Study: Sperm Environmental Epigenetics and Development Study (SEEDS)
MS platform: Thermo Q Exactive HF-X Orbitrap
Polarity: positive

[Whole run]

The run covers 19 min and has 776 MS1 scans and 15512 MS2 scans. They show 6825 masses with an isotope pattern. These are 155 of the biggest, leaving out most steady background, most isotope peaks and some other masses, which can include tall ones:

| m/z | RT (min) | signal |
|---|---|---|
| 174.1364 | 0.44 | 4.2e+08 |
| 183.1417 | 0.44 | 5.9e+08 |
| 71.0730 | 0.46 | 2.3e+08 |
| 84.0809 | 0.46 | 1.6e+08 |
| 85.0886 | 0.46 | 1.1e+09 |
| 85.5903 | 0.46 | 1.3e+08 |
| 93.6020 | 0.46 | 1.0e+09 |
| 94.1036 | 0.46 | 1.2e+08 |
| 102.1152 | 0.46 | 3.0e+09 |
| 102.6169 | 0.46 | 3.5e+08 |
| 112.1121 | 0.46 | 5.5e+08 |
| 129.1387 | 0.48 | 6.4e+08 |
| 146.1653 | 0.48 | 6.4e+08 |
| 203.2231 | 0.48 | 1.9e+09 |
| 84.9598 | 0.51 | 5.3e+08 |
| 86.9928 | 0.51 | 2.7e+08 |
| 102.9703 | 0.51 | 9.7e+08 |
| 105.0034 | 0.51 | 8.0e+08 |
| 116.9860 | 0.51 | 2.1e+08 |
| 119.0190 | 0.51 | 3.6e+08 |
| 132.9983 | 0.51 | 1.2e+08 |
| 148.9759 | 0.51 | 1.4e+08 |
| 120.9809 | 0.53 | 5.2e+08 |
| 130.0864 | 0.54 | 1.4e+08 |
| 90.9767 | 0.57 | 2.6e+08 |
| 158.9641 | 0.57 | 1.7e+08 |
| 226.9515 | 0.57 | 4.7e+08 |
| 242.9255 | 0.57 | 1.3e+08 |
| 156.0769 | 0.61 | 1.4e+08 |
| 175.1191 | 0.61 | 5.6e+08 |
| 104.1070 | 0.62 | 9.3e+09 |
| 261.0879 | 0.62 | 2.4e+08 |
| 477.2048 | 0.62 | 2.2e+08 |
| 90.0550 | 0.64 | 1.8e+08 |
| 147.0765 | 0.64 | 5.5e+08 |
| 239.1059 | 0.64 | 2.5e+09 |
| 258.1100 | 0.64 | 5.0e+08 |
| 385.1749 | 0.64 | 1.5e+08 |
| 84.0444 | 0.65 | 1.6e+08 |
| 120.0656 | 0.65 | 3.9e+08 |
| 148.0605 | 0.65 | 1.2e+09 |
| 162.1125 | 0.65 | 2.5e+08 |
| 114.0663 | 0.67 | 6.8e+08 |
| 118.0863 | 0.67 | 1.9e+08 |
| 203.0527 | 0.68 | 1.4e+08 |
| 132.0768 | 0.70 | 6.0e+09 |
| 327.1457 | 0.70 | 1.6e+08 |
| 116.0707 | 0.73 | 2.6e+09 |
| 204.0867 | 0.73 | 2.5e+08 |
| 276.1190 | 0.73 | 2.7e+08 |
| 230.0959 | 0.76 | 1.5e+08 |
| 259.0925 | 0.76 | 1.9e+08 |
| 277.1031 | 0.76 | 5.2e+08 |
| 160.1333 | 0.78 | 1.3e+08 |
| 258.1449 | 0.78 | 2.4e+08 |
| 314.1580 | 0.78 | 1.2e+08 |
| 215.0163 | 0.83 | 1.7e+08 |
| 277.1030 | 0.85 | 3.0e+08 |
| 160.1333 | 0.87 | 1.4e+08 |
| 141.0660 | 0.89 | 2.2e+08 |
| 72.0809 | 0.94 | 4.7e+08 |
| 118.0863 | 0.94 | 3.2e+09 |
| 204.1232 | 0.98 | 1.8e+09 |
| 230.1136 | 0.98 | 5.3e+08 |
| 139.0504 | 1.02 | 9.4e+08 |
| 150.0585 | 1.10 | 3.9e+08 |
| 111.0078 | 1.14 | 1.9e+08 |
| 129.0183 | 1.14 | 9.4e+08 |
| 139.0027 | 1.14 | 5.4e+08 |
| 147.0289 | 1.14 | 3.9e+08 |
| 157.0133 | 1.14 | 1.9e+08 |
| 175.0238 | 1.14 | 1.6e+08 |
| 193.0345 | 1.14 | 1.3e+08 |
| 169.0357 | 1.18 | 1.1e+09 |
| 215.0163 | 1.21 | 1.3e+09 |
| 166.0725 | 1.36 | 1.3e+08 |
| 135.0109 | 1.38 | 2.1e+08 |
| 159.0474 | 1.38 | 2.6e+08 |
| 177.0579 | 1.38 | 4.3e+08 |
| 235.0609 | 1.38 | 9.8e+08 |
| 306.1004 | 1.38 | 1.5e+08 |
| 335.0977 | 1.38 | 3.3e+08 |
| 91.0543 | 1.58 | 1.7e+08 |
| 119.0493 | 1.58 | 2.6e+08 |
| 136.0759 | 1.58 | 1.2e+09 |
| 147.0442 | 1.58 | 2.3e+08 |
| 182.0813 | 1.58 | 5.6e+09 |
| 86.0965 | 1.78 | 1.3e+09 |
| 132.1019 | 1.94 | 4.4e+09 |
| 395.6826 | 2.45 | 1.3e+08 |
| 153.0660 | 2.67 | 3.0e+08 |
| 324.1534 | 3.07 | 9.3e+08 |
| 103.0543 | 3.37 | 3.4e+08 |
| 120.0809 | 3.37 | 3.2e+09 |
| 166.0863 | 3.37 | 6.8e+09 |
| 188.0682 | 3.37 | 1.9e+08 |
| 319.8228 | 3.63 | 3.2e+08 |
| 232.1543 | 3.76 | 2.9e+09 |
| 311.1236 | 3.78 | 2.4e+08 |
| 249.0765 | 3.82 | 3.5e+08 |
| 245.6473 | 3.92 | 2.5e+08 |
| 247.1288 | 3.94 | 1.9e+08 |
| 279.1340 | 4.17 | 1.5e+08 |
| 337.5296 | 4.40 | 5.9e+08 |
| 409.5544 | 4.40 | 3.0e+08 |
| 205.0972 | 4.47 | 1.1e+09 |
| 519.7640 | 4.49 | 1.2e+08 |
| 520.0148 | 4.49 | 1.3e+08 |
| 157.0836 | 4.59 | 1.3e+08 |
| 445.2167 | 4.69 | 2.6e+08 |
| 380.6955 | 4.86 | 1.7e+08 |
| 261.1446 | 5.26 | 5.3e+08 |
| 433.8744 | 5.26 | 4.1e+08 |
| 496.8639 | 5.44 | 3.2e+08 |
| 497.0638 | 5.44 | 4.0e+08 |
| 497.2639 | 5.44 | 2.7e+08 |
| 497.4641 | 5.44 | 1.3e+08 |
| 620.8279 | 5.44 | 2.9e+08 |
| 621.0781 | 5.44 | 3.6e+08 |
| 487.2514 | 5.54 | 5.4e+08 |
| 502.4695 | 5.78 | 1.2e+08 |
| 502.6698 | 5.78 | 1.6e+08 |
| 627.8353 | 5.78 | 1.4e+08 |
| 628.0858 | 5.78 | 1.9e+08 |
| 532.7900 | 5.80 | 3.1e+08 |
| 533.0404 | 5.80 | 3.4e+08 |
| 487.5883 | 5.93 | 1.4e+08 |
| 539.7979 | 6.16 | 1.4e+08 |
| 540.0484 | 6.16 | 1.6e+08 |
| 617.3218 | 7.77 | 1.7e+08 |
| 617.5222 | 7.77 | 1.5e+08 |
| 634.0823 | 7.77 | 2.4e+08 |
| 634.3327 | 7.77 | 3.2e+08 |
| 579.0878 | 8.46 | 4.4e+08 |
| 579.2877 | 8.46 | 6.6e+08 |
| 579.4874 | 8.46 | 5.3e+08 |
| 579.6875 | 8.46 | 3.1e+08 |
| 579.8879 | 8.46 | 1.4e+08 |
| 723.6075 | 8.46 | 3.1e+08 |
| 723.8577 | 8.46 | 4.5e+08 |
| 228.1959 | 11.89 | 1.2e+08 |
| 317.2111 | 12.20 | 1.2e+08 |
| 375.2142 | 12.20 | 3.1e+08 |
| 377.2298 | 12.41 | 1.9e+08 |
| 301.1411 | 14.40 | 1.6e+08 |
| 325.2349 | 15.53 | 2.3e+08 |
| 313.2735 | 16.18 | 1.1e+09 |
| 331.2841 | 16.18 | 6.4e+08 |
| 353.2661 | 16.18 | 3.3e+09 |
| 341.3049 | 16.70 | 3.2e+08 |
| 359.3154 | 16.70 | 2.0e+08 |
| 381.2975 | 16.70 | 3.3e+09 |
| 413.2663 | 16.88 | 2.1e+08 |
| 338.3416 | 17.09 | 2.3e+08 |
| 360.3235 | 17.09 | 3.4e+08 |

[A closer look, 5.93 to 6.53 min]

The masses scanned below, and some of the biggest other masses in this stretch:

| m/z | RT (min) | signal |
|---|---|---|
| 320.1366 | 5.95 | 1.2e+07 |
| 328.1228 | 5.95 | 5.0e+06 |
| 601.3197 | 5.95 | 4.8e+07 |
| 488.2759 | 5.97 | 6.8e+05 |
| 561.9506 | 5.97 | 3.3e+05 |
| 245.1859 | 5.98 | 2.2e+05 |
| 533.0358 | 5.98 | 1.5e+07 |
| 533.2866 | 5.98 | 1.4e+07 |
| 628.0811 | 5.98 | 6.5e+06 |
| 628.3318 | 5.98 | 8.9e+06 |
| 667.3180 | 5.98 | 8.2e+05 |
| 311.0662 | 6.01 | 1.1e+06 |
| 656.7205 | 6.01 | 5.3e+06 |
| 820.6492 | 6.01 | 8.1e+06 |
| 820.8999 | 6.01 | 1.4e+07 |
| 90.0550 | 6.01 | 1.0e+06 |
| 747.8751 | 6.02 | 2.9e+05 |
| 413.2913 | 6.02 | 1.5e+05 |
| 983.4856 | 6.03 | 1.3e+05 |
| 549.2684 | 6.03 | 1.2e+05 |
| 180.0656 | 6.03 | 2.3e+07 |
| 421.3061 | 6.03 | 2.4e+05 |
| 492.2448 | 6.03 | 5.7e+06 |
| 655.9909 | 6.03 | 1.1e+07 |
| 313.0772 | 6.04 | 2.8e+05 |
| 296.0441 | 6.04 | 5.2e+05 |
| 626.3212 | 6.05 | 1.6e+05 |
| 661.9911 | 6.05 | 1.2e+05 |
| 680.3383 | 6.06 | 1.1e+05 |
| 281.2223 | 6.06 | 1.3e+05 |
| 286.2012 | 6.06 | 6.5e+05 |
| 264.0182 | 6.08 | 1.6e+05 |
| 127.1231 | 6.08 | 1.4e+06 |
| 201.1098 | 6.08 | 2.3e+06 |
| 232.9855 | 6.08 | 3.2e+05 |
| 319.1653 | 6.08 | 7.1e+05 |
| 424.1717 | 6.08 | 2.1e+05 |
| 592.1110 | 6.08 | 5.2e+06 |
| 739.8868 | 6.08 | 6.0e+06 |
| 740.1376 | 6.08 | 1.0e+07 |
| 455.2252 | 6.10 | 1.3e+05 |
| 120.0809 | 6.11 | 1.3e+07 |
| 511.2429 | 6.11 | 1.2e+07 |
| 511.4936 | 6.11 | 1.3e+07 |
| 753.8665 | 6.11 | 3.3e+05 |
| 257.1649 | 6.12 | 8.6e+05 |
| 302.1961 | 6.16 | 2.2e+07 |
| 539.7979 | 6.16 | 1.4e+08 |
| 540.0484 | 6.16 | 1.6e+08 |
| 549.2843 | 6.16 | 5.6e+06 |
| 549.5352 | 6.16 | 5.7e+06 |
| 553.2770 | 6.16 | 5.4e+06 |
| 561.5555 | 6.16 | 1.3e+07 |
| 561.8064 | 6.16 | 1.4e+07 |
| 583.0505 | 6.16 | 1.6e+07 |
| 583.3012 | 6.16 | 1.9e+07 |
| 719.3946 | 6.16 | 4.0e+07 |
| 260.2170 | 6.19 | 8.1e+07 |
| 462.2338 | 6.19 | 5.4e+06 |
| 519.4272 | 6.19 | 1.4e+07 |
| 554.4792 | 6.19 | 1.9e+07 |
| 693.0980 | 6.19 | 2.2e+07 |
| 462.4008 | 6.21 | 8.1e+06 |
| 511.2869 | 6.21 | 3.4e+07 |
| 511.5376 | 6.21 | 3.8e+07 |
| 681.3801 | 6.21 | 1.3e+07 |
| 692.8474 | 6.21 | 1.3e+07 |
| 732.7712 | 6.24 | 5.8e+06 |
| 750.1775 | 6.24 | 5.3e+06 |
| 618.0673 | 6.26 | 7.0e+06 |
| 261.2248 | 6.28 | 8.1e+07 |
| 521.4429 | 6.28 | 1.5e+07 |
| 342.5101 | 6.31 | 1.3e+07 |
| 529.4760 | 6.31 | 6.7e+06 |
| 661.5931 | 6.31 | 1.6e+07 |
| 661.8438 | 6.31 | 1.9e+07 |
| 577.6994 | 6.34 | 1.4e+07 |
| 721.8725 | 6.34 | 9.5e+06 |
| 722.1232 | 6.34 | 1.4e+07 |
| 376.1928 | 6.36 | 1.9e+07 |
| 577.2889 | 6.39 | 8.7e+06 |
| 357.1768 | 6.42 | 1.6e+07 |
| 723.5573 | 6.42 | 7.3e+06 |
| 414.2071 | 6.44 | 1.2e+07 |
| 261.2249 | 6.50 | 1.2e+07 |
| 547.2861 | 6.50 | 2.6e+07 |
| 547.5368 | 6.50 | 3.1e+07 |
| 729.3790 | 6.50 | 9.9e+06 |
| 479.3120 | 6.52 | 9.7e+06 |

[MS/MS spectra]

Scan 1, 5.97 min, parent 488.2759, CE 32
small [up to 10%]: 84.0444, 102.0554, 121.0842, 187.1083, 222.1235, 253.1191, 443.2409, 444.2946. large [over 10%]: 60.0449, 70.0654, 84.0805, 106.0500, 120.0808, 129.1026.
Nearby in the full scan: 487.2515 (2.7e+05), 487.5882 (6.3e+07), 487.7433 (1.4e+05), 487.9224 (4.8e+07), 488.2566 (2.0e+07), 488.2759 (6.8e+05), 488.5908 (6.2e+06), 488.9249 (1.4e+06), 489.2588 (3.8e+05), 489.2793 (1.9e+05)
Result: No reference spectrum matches. Ranked ion formulas (unconfirmed): C26H38N3O6+, score 0.40. By mass alone: 129.1026 C6H13N2O+, 120.0808 C8H10N+, 106.0500 C3H8NO3+, 102.0554 C4H8NO2+, 84.0805 C5H10N+, 84.0444 C4H6NO+, 70.0654 C4H8N+, 60.0449 C2H6NO+. Often a marker: 120.0808 (phenylalanine immonium), 84.0805 (lysine or pipecolate immonium), 70.0654 (proline immonium); isomers are possible. The spectrum may be mixed.

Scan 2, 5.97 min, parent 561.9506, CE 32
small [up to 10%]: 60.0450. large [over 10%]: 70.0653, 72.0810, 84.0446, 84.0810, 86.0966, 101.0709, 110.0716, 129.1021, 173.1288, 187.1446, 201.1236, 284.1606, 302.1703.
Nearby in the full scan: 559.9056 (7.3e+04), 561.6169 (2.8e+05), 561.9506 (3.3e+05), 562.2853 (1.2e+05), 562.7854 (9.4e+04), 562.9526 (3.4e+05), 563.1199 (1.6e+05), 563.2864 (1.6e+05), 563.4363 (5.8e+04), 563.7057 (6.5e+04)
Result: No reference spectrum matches. Formula: undetermined. By mass alone: 173.1288 C8H17N2O2+, 129.1021 C6H13N2O+, 110.0716 C5H8N3+, 101.0709 C4H9N2O+, 86.0966 C5H12N+, 84.0810 C5H10N+, 84.0446 C4H6NO+, 72.0810 C4H10N+, 70.0653 C4H8N+, 60.0450 C2H6NO+. Often a marker: 110.0716 (histidine immonium), 86.0966 (leucine or isoleucine immonium), 84.0810 (lysine or pipecolate immonium); isomers are possible. The spectrum may be mixed.

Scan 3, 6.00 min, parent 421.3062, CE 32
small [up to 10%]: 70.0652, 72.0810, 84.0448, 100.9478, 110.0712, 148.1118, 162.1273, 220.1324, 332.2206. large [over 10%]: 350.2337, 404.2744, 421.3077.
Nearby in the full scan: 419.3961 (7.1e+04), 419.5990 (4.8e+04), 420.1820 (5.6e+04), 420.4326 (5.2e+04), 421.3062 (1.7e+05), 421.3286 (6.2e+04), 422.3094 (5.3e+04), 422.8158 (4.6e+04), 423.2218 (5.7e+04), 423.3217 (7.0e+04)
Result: Tentative composition C24H41N2O4+. Estimated probability 0.68.
Peak assignments: 421.3077 C24H41N2O4+ (precursor); 350.2337 C20H32NO4+ (loss of C4H9N); 162.1273 C11H16N+; 148.1118 C10H14N+; 84.0448 C4H6NO+; 72.0810 C4H10N+; 70.0652 C4H8N+

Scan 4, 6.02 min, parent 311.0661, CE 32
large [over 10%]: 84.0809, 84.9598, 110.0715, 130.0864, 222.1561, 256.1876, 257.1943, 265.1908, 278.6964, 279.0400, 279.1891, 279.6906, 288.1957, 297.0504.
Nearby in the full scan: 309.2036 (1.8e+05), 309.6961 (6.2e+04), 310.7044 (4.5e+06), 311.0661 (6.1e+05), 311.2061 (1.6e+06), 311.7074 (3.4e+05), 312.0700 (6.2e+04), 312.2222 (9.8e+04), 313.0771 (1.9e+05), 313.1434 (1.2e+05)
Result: Likely inorganic or metal-containing ion. This scan alone may not settle the call. Estimated probability 0.78. The spectrum may be mixed.

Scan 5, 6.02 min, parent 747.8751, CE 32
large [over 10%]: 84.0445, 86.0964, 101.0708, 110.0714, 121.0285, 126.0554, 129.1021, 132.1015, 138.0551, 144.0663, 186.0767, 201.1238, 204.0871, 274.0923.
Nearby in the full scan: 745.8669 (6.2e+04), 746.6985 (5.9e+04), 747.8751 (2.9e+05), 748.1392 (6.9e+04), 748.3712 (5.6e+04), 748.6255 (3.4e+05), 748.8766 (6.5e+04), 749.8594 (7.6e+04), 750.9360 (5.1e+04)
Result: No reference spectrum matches. Formula: undetermined. By mass alone: 138.0551 C7H8NO2+, 129.1021 C6H13N2O+, 126.0554 C6H8NO2+, 110.0714 C5H8N3+, 101.0708 C4H9N2O+, 86.0964 C5H12N+, 84.0445 C4H6NO+. Often a marker: 110.0714 (histidine immonium), 86.0964 (leucine or isoleucine immonium), 84.0445 (glutamate or glutamine fragment); isomers are possible.

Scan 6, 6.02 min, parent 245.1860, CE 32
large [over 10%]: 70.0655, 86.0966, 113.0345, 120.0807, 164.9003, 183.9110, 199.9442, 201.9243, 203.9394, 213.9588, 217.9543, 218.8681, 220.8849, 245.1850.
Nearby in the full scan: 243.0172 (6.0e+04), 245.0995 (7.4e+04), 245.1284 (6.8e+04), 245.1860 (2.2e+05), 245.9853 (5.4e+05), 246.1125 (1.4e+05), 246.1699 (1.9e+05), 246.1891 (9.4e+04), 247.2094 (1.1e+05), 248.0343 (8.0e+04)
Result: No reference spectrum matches. Formula: undetermined. By mass alone: 86.0966 C5H12N+, 70.0655 C4H8N+. Often a marker: 86.0966 (leucine or isoleucine immonium), 70.0655 (proline immonium); isomers are possible.

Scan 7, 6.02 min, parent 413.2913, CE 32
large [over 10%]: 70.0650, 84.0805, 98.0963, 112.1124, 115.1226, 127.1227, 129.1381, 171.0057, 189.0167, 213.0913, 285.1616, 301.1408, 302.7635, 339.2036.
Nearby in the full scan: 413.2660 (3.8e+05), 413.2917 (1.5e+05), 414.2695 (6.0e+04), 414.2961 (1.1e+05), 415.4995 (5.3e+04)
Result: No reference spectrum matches. Formula: undetermined. By mass alone: 127.1227 C7H15N2+, 115.1226 C6H15N2+, 112.1124 C7H14N+, 98.0963 C6H12N+, 84.0805 C5H10N+, 70.0650 C4H8N+. Often a marker: 84.0805 (lysine or pipecolate immonium), 70.0650 (proline immonium); isomers are possible. The spectrum may be mixed.

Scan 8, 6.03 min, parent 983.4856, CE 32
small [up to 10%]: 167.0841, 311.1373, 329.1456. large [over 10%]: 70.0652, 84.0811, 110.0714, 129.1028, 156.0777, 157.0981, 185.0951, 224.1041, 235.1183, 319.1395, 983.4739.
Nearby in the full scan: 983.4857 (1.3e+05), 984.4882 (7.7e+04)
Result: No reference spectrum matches. Formula: undetermined. By mass alone: 129.1028 C6H13N2O+, 110.0714 C5H8N3+, 84.0811 C5H10N+, 70.0652 C4H8N+. Often a marker: 110.0714 (histidine immonium), 84.0811 (lysine or pipecolate immonium), 70.0652 (proline immonium); isomers are possible.

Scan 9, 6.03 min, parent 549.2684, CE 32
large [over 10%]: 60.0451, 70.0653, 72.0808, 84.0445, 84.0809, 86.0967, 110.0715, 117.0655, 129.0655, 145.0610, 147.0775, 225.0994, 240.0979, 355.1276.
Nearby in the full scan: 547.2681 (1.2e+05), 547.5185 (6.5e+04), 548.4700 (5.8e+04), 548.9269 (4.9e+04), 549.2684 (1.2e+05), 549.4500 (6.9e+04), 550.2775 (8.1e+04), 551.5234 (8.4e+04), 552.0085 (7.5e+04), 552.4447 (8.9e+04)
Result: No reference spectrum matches. Formula: undetermined. By mass alone: 145.0610 C5H9N2O3+, 129.0655 C5H9N2O2+, 117.0655 C4H9N2O2+, 110.0715 C5H8N3+, 86.0967 C5H12N+, 84.0809 C5H10N+, 84.0445 C4H6NO+, 72.0808 C4H10N+, 70.0653 C4H8N+. Often a marker: 110.0715 (histidine immonium), 86.0967 (leucine or isoleucine immonium), 84.0809 (lysine or pipecolate immonium); isomers are possible. The spectrum may be mixed.

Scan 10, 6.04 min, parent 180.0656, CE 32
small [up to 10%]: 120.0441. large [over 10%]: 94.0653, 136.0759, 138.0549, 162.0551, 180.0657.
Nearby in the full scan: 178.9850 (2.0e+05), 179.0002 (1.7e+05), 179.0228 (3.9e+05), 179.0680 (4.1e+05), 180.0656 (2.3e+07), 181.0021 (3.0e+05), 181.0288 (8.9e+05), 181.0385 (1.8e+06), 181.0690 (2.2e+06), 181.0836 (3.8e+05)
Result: Neutral formula C9H9NO3 ([M+H]+); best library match 4-Acetamidobenzoic acid, SMILES c1cc(C(=O)O)ccc1NC(C)=O.
Peak assignments: 180.0657 C9H10NO3+ (precursor); 162.0551 C9H8NO2+ (loss of H2O); 138.0549 C7H8NO2+ (loss of C2H2O); 136.0759 C8H10NO+ (loss of CO2); 120.0441 C7H6NO+ (loss of C2H4O2); 94.0653 C6H8N+ (loss of C3H2O3)

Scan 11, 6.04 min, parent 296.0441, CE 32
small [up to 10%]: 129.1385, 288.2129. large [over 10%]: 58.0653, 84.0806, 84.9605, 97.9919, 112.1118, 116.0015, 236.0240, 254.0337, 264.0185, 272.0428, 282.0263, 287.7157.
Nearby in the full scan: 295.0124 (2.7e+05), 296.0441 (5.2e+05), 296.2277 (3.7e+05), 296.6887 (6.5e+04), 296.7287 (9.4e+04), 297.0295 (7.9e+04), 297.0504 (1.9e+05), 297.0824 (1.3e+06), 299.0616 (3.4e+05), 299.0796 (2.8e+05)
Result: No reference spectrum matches. Formula: undetermined. Precursor loses CH4O to 264.0185, C2H2O to 254.0337. By mass alone: 112.1118 C7H14N+, 84.0806 C5H10N+, 58.0653 C3H8N+. Often a marker: 84.0806 (lysine or pipecolate immonium); isomers are possible. The spectrum may be mixed.

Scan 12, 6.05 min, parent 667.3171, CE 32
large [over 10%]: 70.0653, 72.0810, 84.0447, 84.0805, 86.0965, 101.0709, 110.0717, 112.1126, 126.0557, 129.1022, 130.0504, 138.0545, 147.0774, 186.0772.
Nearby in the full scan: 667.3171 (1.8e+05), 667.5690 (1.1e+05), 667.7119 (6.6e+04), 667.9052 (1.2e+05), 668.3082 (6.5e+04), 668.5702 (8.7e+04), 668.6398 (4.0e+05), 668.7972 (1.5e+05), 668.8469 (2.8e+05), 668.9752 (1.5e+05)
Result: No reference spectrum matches. Formula: undetermined. By mass alone: 130.0504 C5H8NO3+, 129.1022 C6H13N2O+, 112.1126 C7H14N+, 110.0717 C5H8N3+, 101.0709 C4H9N2O+, 86.0965 C5H12N+, 84.0805 C5H10N+, 84.0447 C4H6NO+, 72.0810 C4H10N+, 70.0653 C4H8N+. Often a marker: 110.0717 (histidine immonium), 86.0965 (leucine or isoleucine immonium), 84.0805 (lysine or pipecolate immonium); isomers are possible. The spectrum may be mixed.

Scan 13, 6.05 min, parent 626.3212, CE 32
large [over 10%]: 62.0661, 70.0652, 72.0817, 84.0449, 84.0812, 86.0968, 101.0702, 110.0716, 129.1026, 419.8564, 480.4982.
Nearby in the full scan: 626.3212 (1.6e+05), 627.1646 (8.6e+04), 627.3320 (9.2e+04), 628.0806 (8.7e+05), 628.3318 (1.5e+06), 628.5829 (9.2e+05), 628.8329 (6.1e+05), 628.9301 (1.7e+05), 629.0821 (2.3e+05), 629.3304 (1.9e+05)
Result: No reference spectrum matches. Formula: undetermined. By mass alone: 129.1026 C6H13N2O+, 110.0716 C5H8N3+, 86.0968 C5H12N+, 84.0812 C5H10N+, 84.0449 C4H6NO+, 70.0652 C4H8N+. Often a marker: 110.0716 (histidine immonium), 86.0968 (leucine or isoleucine immonium), 84.0812 (lysine or pipecolate immonium); isomers are possible.

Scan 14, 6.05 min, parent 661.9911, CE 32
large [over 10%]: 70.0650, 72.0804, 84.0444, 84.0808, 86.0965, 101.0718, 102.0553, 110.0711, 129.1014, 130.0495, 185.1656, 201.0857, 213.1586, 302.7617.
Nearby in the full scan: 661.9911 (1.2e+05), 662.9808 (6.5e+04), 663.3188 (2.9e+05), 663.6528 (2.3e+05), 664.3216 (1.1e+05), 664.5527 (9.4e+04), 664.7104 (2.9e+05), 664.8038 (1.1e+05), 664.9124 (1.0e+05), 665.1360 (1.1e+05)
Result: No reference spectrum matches. Formula: undetermined. By mass alone: 110.0711 C5H8N3+, 102.0553 C4H8NO2+, 86.0965 C5H12N+, 84.0808 C5H10N+, 84.0444 C4H6NO+, 72.0804 C4H10N+, 70.0650 C4H8N+. Often a marker: 110.0711 (histidine immonium), 86.0965 (leucine or isoleucine immonium), 84.0808 (lysine or pipecolate immonium); isomers are possible.

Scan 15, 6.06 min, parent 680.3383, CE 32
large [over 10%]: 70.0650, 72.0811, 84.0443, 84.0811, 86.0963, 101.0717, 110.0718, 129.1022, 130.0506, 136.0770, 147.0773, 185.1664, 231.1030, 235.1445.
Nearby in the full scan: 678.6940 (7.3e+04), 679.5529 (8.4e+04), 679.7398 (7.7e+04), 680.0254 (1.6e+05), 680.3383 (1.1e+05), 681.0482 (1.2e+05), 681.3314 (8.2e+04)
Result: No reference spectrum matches. Formula: undetermined. By mass alone: 129.1022 C6H13N2O+, 110.0718 C5H8N3+, 86.0963 C5H12N+, 84.0811 C5H10N+, 84.0443 C4H6NO+, 72.0811 C4H10N+, 70.0650 C4H8N+. Often a marker: 110.0718 (histidine immonium), 86.0963 (leucine or isoleucine immonium), 84.0811 (lysine or pipecolate immonium); isomers are possible. The spectrum may be mixed.

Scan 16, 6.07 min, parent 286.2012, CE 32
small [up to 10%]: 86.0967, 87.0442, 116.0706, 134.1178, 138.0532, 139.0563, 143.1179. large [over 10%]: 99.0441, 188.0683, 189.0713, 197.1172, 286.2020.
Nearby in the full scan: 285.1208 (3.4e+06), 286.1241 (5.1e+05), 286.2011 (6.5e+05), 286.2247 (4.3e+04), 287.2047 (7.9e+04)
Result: Tentative composition C15H28NO4+. This scan alone may not settle the call. Estimated probability 0.74.
Peak assignments: 286.2020 C15H28NO4+ (precursor); 197.1172 C11H17O3+ (loss of C4H11NO); 116.0706 C5H10NO2+; 99.0441 C5H7O2+; 87.0442 C4H7O2+; 86.0967 C5H12N+

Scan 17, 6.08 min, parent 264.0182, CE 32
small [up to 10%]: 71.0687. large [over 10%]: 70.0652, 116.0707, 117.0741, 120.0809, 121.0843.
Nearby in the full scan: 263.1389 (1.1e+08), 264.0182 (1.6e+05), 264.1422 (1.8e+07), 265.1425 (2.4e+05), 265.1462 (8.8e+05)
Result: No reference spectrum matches. Formula: undetermined. By mass alone: 70.0652 C4H8N+. The spectrum may be mixed.

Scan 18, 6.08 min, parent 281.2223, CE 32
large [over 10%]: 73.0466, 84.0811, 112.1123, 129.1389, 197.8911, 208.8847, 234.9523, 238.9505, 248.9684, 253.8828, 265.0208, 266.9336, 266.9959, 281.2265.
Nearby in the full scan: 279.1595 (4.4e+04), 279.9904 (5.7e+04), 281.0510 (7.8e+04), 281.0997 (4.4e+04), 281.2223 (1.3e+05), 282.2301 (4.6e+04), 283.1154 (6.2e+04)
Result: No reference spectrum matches. Formula: undetermined. By mass alone: 129.1389 C7H17N2+, 112.1123 C7H14N+, 84.0811 C5H10N+. Often a marker: 84.0811 (lysine or pipecolate immonium); isomers are possible.

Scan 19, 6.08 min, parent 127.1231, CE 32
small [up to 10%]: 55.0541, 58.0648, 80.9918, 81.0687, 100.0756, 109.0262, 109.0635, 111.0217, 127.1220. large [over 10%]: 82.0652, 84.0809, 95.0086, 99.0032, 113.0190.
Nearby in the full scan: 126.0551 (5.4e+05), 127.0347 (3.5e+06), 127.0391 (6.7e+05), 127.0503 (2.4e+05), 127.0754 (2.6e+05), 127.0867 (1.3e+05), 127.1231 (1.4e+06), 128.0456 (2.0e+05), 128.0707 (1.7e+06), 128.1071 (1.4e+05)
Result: Tentative composition C7H15N2+. The call may need more than this one scan. The spectrum may be mixed.

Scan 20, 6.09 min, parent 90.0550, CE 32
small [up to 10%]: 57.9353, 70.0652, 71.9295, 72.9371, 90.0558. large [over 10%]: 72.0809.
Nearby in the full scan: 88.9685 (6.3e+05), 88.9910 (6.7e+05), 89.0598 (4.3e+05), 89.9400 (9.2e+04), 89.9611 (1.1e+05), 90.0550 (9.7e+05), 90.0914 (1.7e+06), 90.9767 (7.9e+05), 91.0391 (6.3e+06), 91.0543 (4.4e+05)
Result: Composition C3H8NO2+; not identified further. Some main peaks are unassigned, so the spectrum may be mixed. The spectrum may be mixed.

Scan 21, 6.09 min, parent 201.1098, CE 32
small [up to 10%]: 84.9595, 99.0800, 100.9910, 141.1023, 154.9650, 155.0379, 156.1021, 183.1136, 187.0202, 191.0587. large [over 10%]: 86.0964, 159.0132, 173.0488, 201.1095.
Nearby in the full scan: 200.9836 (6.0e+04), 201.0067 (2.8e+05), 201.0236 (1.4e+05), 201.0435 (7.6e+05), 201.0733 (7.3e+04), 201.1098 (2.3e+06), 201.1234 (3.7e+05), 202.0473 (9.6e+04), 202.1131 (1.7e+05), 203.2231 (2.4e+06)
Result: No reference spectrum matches. Formula: undetermined. By mass alone: 156.1021 C8H14NO2+, 141.1023 C7H13N2O+.

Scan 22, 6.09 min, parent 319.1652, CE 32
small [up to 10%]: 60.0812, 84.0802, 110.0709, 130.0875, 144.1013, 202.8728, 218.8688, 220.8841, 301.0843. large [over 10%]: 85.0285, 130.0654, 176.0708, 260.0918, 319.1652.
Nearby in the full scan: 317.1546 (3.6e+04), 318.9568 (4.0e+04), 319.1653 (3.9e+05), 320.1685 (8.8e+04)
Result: Tentatively C[N+](C)(C)CC(CC(=O)[O-])OC(=O)Cc1c[nH]c2ccccc12 (C17H22N2O4, [M+H]+). Estimated probability 0.64.
Peak assignments: 319.1652 C17H23N2O4+ (precursor); 260.0918 C14H14NO4+ (loss of C3H9N); 176.0708 C10H10NO2+; 144.1013 C7H14NO2+; 130.0654 C9H8N+; 85.0285 C4H5O2+; 84.0802 C5H10N+; 60.0812 C3H10N+
Candidates for C17H22N2O4 [M+H]+, with the chance of each: C[N+](C)(C)CC(CC(=O)[O-])OC(=O)Cc1c[nH]c2ccccc12: 64%; other: 36%

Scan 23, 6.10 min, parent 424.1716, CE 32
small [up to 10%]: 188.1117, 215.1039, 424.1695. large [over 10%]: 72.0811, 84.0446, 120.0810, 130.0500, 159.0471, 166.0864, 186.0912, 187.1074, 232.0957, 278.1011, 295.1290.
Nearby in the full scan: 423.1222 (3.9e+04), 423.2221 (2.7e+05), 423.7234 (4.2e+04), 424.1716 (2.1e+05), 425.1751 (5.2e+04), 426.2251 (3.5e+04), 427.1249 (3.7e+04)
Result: C19H26N3O8+; most likely C19H25N3O8 as [M+H]+. No structure assigned. Estimated probability 0.95.
Peak assignments: 424.1695 C19H26N3O8+ (precursor); 295.1290 C14H19N2O5+; 187.1074 C8H15N2O3+; 186.0912 C12H12NO+; 166.0864 C9H12NO2+; 130.0500 C5H8NO3+; 120.0810 C8H10N+; 84.0446 C4H6NO+; 72.0811 C4H10N+
Candidates for C19H25N3O8 [M+H]+, with the chance of each: NC(CCC(=O)NC(CCC(=O)NC(Cc1ccccc1)C(=O)O)C(=O)O)C(=O)O (in silico): 17%; NC(CCC(=O)NC(CCC(=O)O)C(=O)NC(Cc1ccccc1)C(=O)O)C(=O)O (in silico): 3%; other: 80%

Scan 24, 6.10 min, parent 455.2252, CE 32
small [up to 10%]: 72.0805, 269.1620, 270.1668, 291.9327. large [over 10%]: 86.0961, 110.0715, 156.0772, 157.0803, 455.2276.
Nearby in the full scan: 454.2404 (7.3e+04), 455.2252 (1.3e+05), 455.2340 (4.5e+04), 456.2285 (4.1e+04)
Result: C19H31N6O7+; most likely C19H30N6O7 as [M+H]+. No structure assigned. Estimated probability 0.95.
Peak assignments: 455.2276 C19H31N6O7+ (precursor); 270.1668 C9H24N3O6+; 269.1620 C12H21N4O3+; 156.0772 C6H10N3O2+; 110.0715 C5H8N3+; 86.0961 C5H12N+; 72.0805 C4H10N+
Candidates for C19H30N6O7 [M+H]+, with the chance of each: CCC(C)C(NC(=O)CNC(=O)C(N)CCC(=O)O)C(=O)NC(Cc1cnc[nH]1)C(=O)O (in silico): 12%; CC(C)CC(NC(=O)CNC(=O)C(N)CCC(=O)O)C(=O)NC(Cc1cnc[nH]1)C(=O)O (in silico): 4%; other: 84%

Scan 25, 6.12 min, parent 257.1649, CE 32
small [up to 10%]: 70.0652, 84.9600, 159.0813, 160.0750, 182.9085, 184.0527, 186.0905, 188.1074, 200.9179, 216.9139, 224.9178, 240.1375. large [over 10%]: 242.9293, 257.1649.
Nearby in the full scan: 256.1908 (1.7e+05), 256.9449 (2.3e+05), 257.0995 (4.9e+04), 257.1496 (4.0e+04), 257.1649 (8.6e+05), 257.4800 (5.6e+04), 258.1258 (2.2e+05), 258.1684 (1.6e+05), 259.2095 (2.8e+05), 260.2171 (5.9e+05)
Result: Tentative composition C16H21N2O+.

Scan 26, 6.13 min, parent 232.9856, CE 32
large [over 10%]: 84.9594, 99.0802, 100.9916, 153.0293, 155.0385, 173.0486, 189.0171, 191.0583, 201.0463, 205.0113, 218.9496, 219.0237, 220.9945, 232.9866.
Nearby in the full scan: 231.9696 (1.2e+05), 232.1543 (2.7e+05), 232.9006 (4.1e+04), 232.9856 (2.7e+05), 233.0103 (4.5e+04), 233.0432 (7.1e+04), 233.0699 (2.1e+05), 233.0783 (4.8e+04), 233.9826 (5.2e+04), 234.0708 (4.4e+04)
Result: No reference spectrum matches. Formula: undetermined. By mass alone: 153.0293 C6H5N2O3+. The spectrum may be mixed.

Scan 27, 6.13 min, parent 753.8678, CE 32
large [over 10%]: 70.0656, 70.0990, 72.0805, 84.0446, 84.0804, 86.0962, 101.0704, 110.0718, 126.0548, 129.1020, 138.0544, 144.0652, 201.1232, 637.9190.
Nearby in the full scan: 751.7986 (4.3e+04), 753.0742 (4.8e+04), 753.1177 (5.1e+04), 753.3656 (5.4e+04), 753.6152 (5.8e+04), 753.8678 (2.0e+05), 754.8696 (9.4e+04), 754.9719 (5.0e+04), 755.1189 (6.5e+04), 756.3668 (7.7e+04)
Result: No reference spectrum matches. Formula: undetermined. By mass alone: 144.0652 C6H10NO3+, 129.1020 C6H13N2O+, 126.0548 C6H8NO2+, 110.0718 C5H8N3+, 86.0962 C5H12N+, 84.0804 C5H10N+, 84.0446 C4H6NO+, 72.0805 C4H10N+, 70.0656 C4H8N+. Often a marker: 110.0718 (histidine immonium), 86.0962 (leucine or isoleucine immonium), 84.0804 (lysine or pipecolate immonium); isomers are possible.

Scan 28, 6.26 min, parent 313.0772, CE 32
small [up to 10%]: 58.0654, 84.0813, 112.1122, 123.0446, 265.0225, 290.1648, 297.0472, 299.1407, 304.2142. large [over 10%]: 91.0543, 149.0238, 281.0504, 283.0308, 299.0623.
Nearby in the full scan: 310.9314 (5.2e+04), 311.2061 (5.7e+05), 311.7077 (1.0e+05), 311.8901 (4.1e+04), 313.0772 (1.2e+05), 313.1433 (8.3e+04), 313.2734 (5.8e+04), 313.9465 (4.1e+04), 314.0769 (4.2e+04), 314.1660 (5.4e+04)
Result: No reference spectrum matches. Formula: undetermined. By mass alone: 112.1122 C7H14N+, 91.0543 C7H7+, 84.0813 C5H10N+. Often a marker: 91.0543 (benzyl or tropylium); isomers are possible. The spectrum may be mixed.

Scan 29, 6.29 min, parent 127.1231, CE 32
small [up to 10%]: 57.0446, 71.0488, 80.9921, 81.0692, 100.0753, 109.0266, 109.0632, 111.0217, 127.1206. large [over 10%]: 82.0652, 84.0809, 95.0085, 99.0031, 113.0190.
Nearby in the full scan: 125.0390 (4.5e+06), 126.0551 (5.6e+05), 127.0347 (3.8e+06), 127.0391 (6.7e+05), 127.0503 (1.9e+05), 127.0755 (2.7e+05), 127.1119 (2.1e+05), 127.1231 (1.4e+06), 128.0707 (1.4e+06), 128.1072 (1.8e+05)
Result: Tentative composition C7H15N2+. The call may need more than this one scan. The spectrum may be mixed.

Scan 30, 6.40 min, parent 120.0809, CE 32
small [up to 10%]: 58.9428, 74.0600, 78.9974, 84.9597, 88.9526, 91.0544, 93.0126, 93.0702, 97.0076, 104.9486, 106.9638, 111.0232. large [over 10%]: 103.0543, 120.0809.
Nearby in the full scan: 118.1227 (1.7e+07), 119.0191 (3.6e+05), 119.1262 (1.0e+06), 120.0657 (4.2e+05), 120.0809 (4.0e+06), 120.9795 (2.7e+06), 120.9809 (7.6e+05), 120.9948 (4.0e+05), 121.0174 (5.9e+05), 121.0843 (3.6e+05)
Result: Composition C8H10N+; not identified further.

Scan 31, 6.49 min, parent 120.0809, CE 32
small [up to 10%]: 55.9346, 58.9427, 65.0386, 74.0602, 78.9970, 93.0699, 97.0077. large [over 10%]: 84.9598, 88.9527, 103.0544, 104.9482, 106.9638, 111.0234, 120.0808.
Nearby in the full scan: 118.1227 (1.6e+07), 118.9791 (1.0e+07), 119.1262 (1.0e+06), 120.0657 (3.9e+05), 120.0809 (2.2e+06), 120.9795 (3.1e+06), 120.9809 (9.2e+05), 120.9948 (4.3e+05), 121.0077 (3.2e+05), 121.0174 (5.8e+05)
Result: Composition C8H10N+; not identified further.

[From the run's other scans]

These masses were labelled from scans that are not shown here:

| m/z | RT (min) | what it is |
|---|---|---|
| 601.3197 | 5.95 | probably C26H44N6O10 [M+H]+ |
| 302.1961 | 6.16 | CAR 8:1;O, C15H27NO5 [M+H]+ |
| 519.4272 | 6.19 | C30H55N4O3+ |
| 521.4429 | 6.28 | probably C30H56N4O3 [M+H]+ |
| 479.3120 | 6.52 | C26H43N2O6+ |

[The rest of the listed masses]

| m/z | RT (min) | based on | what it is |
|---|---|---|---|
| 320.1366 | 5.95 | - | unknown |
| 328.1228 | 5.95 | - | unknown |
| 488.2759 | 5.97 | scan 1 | unknown |
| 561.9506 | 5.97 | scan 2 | unknown |
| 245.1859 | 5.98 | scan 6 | unknown |
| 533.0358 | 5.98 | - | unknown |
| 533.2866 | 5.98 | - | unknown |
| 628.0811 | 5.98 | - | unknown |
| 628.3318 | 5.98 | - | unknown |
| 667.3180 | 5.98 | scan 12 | unknown |
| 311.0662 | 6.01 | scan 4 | probably an inorganic or metal-containing ion |
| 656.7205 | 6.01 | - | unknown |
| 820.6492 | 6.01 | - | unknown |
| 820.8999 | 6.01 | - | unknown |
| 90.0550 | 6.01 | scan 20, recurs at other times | probably C3H8NO2+ (the spectrum may be mixed) (perhaps background, or a peak's tail) |
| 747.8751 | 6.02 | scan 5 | unknown |
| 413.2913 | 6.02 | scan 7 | unknown |
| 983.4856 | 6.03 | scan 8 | unknown |
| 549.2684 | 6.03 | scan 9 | unknown |
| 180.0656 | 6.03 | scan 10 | putatively 4-Acetamidobenzoic acid, C9H9NO3 [M+H]+ |
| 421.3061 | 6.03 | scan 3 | tentatively C24H41N2O4+ |
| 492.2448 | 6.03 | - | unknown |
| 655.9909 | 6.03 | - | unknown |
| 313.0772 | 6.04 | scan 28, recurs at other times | unknown (perhaps background, or a peak's tail) |
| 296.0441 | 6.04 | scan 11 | unknown |
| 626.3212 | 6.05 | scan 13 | unknown |
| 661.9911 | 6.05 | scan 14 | unknown |
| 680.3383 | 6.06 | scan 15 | unknown |
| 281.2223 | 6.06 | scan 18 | unknown |
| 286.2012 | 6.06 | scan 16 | tentatively C15H28NO4+ |
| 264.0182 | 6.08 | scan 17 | unknown |
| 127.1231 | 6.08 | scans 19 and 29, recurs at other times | tentatively C7H15N2+ (the spectrum may be mixed) (perhaps background, or a peak's tail) |
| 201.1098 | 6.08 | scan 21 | unknown |
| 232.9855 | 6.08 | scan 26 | unknown |
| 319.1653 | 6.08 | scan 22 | tentatively C[N+](C)(C)CC(CC(=O)[O-])OC(=O)Cc1c[nH]c2ccccc12, C17H22N2O4 [M+H]+ |
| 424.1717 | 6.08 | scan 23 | probably C19H25N3O8 [M+H]+ |
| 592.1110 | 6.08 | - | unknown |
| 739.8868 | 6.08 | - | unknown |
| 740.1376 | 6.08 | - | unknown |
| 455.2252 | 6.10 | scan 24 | probably C19H30N6O7 [M+H]+ |
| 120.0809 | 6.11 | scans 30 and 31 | probably C8H10N+ |
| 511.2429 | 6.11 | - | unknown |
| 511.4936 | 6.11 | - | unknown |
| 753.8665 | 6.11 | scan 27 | unknown |
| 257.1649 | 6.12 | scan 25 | tentatively C16H21N2O+ |
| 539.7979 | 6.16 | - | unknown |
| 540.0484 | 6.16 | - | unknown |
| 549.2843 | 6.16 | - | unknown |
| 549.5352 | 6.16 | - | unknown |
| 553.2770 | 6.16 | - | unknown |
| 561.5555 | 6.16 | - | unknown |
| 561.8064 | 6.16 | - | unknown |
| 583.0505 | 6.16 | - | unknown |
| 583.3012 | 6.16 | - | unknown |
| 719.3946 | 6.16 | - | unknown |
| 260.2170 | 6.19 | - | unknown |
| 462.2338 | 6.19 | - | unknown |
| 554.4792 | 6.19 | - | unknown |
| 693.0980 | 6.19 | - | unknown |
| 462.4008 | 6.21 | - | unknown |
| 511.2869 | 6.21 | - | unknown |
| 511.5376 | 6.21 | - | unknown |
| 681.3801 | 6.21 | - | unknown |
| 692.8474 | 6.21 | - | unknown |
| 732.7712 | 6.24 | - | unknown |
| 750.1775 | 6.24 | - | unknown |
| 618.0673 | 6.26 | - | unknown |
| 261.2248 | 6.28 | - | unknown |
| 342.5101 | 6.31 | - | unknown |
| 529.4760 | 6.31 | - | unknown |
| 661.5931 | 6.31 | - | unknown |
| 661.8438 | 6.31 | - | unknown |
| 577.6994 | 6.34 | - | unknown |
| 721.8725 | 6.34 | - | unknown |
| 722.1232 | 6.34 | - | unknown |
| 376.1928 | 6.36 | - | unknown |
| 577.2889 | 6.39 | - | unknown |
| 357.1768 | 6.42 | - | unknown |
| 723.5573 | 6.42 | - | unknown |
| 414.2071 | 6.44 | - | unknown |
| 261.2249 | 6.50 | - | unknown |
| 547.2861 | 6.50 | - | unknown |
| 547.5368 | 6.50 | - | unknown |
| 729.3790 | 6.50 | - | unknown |